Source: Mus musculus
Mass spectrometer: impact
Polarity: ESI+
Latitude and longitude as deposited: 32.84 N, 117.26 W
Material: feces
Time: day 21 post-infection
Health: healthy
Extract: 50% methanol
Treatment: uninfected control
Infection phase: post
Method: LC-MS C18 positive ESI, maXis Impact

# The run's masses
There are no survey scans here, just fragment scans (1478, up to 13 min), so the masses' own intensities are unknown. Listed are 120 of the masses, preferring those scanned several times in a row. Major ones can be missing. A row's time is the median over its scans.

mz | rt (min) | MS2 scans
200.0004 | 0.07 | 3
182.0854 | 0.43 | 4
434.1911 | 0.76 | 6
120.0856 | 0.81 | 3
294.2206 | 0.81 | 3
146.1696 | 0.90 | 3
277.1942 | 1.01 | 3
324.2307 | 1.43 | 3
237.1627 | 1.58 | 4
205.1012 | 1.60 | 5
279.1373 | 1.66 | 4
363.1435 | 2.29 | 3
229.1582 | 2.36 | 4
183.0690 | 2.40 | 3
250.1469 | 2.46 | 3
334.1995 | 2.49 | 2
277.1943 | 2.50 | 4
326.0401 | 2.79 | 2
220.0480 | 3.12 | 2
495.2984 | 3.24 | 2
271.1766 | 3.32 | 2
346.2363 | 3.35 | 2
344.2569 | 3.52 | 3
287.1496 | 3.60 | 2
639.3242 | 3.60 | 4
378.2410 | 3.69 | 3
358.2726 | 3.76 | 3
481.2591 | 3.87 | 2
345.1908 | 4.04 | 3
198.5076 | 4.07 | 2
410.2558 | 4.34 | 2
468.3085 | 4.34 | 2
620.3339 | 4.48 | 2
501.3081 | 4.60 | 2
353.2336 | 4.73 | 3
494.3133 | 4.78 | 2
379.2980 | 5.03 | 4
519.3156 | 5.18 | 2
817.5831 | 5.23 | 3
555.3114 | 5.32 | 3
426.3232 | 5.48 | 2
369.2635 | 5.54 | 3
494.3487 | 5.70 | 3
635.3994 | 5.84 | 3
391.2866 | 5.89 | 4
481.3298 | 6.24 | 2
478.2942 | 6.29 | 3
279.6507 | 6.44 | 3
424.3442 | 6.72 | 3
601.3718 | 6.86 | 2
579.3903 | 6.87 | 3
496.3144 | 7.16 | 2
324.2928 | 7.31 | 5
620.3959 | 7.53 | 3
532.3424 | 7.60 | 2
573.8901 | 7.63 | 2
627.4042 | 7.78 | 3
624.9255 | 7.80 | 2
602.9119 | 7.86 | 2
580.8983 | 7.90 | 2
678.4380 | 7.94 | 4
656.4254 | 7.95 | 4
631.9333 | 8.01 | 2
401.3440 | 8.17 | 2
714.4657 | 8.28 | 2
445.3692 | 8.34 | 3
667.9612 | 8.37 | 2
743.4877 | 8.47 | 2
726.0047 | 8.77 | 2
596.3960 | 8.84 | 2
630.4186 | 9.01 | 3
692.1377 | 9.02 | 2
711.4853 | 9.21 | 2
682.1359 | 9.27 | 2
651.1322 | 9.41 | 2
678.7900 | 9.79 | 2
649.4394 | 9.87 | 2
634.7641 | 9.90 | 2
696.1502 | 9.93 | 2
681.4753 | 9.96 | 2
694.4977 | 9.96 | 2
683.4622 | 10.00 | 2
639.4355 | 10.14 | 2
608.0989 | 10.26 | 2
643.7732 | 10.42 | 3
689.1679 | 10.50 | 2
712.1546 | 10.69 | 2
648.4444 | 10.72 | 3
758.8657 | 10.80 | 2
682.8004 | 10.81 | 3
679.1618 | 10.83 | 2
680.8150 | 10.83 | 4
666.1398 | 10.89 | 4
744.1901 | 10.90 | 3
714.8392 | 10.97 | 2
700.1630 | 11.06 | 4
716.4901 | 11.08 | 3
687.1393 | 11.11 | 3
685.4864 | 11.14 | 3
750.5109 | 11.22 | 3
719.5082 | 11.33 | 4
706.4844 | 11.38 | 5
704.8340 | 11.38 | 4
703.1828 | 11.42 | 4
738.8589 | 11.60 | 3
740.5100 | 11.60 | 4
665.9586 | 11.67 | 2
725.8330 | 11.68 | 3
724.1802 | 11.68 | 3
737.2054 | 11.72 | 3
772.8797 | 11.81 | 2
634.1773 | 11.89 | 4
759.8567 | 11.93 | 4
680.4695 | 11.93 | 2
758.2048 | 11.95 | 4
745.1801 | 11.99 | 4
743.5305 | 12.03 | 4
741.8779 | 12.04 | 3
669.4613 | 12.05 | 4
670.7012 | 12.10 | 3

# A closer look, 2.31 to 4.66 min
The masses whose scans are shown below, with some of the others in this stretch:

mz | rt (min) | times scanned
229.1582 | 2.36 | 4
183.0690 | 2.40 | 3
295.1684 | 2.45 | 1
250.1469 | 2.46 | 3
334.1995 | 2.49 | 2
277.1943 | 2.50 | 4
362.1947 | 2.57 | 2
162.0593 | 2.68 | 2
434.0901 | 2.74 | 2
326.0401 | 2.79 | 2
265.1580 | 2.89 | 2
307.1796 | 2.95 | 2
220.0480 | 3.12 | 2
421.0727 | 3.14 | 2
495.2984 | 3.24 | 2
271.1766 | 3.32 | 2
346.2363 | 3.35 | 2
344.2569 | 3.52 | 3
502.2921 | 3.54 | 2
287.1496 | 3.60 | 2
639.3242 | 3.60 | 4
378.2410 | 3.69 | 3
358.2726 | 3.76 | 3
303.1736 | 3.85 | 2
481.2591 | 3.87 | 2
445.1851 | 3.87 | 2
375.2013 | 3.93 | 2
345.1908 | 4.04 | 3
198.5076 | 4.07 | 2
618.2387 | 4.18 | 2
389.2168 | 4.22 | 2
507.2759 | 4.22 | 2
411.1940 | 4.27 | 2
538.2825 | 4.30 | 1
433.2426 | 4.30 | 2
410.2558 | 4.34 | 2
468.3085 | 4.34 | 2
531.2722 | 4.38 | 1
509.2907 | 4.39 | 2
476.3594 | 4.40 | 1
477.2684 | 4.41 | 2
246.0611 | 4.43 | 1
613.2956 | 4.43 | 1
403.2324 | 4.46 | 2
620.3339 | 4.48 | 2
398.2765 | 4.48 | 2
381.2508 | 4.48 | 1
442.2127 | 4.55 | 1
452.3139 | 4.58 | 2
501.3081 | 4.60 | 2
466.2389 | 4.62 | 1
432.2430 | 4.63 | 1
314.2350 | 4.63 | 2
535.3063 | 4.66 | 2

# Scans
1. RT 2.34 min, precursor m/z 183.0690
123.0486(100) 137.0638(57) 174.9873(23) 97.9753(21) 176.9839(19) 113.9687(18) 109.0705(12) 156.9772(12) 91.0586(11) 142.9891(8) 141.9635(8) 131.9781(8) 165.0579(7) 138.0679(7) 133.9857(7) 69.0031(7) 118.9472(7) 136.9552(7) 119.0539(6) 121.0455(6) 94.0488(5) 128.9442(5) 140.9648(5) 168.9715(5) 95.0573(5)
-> Precursor loses CH2O2 to 137.0638, C2H4O2 to 123.0486. Tentative formulas, best first: C6H15O4S+, score 0.53. Top candidate: [M+H]+ of C6H14O4S. Under C6H15O4S+: fragments: 165.0579 C6H13O3S+, 137.0638 C5H13O2S+, 123.0486 C4H11O2S+, 119.0539 C5H11OS+, 91.0586 C4H11S+. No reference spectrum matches.

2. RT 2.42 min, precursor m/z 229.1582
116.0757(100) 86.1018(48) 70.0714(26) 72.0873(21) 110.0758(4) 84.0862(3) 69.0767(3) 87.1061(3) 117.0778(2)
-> Best ion formula, uncertain: C16H21O+. Possibly formed in the source. Some main peaks are unassigned, so the spectrum may be mixed.

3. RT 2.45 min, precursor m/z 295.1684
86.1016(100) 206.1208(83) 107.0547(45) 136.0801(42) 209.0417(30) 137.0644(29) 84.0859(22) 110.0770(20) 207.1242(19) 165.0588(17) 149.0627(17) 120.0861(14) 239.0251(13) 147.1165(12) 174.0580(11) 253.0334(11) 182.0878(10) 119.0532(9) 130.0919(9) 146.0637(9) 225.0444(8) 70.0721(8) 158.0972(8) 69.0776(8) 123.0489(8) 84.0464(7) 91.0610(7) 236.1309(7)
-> Best ion formula, uncertain: C15H23N2O4+. A better scan would help confirm this. Some main peaks are unassigned, so the spectrum may be mixed.

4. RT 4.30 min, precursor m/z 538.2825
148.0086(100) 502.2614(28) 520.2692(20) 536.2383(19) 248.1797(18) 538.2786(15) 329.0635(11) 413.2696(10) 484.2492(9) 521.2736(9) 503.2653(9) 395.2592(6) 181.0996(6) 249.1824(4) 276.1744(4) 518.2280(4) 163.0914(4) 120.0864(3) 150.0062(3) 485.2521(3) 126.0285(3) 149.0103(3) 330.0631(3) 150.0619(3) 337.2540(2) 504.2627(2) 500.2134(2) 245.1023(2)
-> Composition C26H45NNaO7S+; not identified further. A better scan would help confirm this. Some main peaks are unassigned, so the spectrum may be mixed.

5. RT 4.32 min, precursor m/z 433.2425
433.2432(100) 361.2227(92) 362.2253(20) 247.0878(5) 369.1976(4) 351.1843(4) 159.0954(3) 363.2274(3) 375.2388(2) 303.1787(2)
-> Ion C19H38NaO9+, likely [M+Na]+ of C19H38O9; structure open. Estimated probability 0.72. Likely class: Carboxylic acids and derivatives.
Chance of each structure for C19H38O9 [M+Na]+: CCCCOCCOCCOCCOCCOCCOCCOCCC(=O)O (0.23) | other (0.77)

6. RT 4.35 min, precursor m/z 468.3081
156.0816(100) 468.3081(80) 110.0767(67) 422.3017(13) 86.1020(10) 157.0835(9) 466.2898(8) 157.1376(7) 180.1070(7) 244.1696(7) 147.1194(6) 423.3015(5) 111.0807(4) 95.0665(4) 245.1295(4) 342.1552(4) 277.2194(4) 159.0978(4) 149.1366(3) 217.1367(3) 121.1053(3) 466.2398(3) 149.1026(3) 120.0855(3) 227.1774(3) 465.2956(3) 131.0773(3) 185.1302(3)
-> Ion C24H42N3O6+, likely [M+H]+ of C24H41N3O6; structure open. A better scan would help confirm this. Estimated probability 0.74.
Fragment ions: 156.0816 = C11H10N+ | 244.1696 = C16H22NO+ | 245.1295 = C14H17N2O2+ | 422.3017 = C23H40N3O4+ (loss of CH2O2) | 468.3081 = C24H42N3O6+ (precursor)

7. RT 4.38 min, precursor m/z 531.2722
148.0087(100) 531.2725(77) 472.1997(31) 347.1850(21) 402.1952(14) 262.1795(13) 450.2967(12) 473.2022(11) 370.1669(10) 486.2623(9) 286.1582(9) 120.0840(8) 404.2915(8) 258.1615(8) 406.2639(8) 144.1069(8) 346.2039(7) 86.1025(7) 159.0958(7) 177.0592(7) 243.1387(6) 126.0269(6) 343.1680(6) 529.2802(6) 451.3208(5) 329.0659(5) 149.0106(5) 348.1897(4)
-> Ion C23H44N2NaO8S+, likely [M+Na]+ of C23H44N2O8S; structure open.

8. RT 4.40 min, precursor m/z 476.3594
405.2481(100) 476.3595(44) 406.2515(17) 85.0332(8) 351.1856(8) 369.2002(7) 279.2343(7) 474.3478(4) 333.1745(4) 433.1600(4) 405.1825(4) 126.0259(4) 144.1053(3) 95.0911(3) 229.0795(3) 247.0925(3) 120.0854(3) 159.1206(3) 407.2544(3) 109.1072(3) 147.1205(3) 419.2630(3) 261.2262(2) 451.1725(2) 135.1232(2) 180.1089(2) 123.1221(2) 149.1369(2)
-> Best ion formula, uncertain: C25H50NO7+. Some main peaks are unassigned, so the spectrum may be mixed.

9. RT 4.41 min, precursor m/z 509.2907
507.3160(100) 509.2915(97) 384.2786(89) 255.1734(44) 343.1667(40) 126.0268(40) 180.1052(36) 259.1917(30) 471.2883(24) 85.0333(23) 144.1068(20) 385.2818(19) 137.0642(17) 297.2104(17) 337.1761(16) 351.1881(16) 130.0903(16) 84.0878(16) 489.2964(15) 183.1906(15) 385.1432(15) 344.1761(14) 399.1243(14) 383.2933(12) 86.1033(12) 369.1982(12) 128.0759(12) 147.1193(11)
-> Elutes with scan 7, and the two masses fit one molecule, C23H44N2O8S, as [M+Na]+ there and [M+H]+ here. That would make the ion C23H45N2O8S+.
Fragment ions: 137.0642 = C5H13O2S+ | 180.1052 = C7H18NO2S+ | 255.1734 = C13H23N2O3+ | 259.1917 = C14H27O4+ | 297.2104 = C20H27NO+• | 344.1761 = C13H30NO7S+ (loss of C10H15NO) | 351.1881 = C16H31O6S+ (loss of C7H14N2O2) | 369.1982 = C16H33O7S+ (loss of C7H12N2O) | 383.2933 = C21H39N2O4+ (loss of C2H6O4S) | 384.2786 = C21H38NO5+ (loss of C2H7NO3S) | 509.2915 = C23H45N2O8S+ (precursor)
Chance of each structure for C23H44N2O8S [M+H]+: C[N+](C)(C)CC(CC(=O)[O-])OC(=O)CCCCCCCCCCCCC(=O)NCCS(=O)(=O)O (in silico) (0.23) | other (0.77)

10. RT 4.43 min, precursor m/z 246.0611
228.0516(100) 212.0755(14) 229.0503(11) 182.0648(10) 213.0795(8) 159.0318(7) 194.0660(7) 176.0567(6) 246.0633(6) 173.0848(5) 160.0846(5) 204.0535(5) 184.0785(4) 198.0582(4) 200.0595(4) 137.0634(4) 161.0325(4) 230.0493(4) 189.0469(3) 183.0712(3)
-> Best ion formula, uncertain: C13H12NO2S+. A better scan would help confirm this.

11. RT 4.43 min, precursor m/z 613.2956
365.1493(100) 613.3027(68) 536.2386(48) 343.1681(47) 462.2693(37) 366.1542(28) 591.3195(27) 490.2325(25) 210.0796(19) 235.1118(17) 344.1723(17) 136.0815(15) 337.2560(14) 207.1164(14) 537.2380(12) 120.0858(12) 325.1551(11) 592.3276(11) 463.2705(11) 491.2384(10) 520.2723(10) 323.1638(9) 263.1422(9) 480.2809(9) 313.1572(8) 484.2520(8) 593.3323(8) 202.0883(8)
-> No confident formula. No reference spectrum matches.

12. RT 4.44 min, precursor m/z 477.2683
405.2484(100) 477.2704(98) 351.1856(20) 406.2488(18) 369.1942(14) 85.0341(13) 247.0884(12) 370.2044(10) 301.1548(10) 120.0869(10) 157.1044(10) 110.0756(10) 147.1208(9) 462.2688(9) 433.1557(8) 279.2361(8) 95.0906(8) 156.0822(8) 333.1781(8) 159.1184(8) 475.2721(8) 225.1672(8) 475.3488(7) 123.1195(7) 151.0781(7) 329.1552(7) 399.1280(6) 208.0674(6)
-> Low-mass fragments fit 159.1184 C12H15+, 156.0822 C11H10N+. No confident formula. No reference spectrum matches.

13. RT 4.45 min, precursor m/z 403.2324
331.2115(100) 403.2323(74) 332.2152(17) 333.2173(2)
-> Ion C18H36NaO8+, likely [M+Na]+ of C18H36O8; structure open. Estimated probability 0.85.

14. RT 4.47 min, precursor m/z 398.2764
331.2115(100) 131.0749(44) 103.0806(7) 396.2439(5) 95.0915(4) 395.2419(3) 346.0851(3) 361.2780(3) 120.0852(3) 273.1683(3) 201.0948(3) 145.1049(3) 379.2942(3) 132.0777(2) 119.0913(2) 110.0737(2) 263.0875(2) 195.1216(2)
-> Appears at about the same time as scan 13, and together they fit one molecule, C18H36O8, as [M+Na]+ there and [M+NH4]+ here. The ion is then C18H40NO8+.
Fragment ions: 331.2115 = C17H31O6+

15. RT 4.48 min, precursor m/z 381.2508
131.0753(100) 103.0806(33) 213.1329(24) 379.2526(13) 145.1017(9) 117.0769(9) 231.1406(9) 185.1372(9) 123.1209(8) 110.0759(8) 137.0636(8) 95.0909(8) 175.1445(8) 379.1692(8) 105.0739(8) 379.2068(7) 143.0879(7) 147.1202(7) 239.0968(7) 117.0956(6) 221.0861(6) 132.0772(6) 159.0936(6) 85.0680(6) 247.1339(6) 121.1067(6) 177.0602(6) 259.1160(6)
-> Comes out with scan 13, and the two masses fit one molecule, C18H36O8, as [M+Na]+ there and [M+H]+ here. That would make the ion C18H37O8+.

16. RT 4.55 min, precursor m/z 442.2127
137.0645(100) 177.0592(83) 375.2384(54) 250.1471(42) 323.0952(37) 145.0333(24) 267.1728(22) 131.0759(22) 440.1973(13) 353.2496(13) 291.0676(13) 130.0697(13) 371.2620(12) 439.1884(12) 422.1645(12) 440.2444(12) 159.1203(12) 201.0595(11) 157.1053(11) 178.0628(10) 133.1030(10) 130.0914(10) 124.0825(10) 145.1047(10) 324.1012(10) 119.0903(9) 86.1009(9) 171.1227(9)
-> Low-mass fragments fit 133.1030 C10H13+. No confident formula. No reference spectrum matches.

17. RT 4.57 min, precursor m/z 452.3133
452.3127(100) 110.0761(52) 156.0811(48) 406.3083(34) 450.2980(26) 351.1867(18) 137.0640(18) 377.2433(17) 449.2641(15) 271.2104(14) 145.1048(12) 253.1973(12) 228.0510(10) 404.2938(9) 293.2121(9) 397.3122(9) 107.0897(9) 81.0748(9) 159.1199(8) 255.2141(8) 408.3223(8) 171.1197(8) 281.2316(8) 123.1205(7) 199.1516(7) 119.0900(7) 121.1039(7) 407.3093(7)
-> Best ion formula, uncertain: C24H42N3O5+.

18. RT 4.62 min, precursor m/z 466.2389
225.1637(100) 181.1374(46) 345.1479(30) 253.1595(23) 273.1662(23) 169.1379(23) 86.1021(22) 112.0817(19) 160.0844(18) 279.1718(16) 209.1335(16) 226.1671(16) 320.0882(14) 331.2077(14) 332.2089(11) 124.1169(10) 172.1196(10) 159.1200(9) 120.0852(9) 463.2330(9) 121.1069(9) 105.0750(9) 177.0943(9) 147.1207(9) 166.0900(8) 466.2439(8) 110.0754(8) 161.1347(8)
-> Ion C23H36N3O5S+, likely [M+H]+ of C23H35N3O5S; structure open. Estimated probability 0.86.
Fragment ions: 105.0750 = C5H13S+ | 120.0852 = C5H14NS+ | 147.1207 = C8H19S+ | 166.0900 = C6H16NO2S+ | 225.1637 = C17H21+ | 279.1718 = C15H23N2O3+ (loss of C8H13NO2S) | 331.2077 = C16H31N2O3S+ (loss of C7H5NO2) | 466.2439 = C23H36N3O5S+ (precursor)

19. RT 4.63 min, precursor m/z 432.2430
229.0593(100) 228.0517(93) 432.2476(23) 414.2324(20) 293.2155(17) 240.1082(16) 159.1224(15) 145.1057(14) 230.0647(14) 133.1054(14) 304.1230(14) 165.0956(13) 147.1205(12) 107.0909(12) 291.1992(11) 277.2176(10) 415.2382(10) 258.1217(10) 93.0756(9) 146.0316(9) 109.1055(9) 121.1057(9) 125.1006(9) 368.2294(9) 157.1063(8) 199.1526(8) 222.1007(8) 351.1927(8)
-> Precursor loses H2O to 414.2324. Tentative formulas, best first: C21H38NO6S+, score 0.56. Top candidate: [M+H]+ of C21H37NO6S. Under C21H38NO6S+: assigned product ions: 414.2324 C21H36NO5S+, 368.2294 C20H34NO3S+, 304.1230 C13H22NO5S+, 293.2155 C15H33O3S+, 277.2176 C18H29O2+, 240.1082 C12H18NO2S+, 228.0517 C9H10NO6+, 199.1526 C12H23S+, 165.0956 C7H17O2S+, 157.1063 C9H17S+, 147.1205 C8H19S+, 145.1057 C8H17S+, 133.1054 C7H17S+. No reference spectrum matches.

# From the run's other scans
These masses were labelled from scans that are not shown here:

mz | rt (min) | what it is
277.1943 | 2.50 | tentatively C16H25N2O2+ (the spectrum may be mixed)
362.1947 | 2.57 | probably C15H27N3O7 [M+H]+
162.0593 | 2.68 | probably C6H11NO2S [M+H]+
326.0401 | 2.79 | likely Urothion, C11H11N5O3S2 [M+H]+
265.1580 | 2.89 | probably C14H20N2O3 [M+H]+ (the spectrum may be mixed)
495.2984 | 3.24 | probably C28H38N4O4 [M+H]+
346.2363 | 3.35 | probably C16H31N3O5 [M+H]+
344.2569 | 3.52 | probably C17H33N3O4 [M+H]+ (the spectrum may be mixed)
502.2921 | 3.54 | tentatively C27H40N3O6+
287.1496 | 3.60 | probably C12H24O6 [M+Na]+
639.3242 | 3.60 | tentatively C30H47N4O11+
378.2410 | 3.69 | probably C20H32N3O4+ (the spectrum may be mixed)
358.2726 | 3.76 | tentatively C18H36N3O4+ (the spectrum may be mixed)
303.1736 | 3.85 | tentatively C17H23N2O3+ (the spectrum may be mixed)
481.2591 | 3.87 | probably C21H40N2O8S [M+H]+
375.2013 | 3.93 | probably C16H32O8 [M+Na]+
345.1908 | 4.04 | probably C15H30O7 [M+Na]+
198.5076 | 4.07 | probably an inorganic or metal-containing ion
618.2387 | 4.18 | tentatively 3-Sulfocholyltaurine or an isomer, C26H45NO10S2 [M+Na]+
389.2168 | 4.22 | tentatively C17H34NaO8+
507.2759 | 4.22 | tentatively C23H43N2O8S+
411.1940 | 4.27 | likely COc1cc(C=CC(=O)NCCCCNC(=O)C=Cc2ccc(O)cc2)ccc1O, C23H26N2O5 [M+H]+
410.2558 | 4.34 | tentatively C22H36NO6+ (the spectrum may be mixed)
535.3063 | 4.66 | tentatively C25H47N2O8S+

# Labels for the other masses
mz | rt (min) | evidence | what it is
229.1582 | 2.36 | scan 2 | tentatively C16H21O+ (the spectrum may be mixed)
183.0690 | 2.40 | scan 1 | unknown
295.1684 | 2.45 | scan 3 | tentatively C15H23N2O4+ (the spectrum may be mixed)
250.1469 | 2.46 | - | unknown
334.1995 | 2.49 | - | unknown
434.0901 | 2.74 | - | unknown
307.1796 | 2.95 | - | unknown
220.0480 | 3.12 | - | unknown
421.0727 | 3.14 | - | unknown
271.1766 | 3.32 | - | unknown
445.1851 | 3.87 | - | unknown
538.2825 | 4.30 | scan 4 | probably C26H45NNaO7S+ (the spectrum may be mixed)
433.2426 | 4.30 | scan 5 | probably C19H38O9 [M+Na]+
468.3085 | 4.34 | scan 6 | probably C24H41N3O6 [M+H]+
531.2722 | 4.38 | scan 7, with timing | probably [M+Na]+ of the molecule that gives 509.2907 (C23H44N2O8S)
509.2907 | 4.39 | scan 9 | probably C23H44N2O8S [M+H]+
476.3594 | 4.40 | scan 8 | tentatively C25H50NO7+ (the spectrum may be mixed)
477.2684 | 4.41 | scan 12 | unknown
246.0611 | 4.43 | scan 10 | tentatively C13H12NO2S+
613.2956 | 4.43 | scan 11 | unknown
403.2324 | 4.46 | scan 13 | probably C18H36O8 [M+Na]+
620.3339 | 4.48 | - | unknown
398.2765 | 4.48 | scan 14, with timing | probably [M+NH4]+ of the molecule that gives 403.2324 (C18H36O8)
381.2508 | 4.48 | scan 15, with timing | probably [M+H]+ of the molecule that gives 403.2324 (C18H36O8)
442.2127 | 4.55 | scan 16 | unknown
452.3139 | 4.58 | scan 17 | tentatively C24H42N3O5+
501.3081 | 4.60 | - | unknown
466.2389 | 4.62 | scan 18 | probably C23H35N3O5S [M+H]+
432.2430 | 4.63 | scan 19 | unknown
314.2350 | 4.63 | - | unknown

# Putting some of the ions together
- At 4.39 min, 2 masses probably come from one molecule, C23H44N2O8S: 509.2907 [M+H]+ and 531.2722 [M+Na]+.
- At 4.46 min, 3 masses probably come from one molecule, C18H36O8: 403.2324 [M+Na]+, 381.2508 [M+H]+ and 398.2765 [M+NH4]+.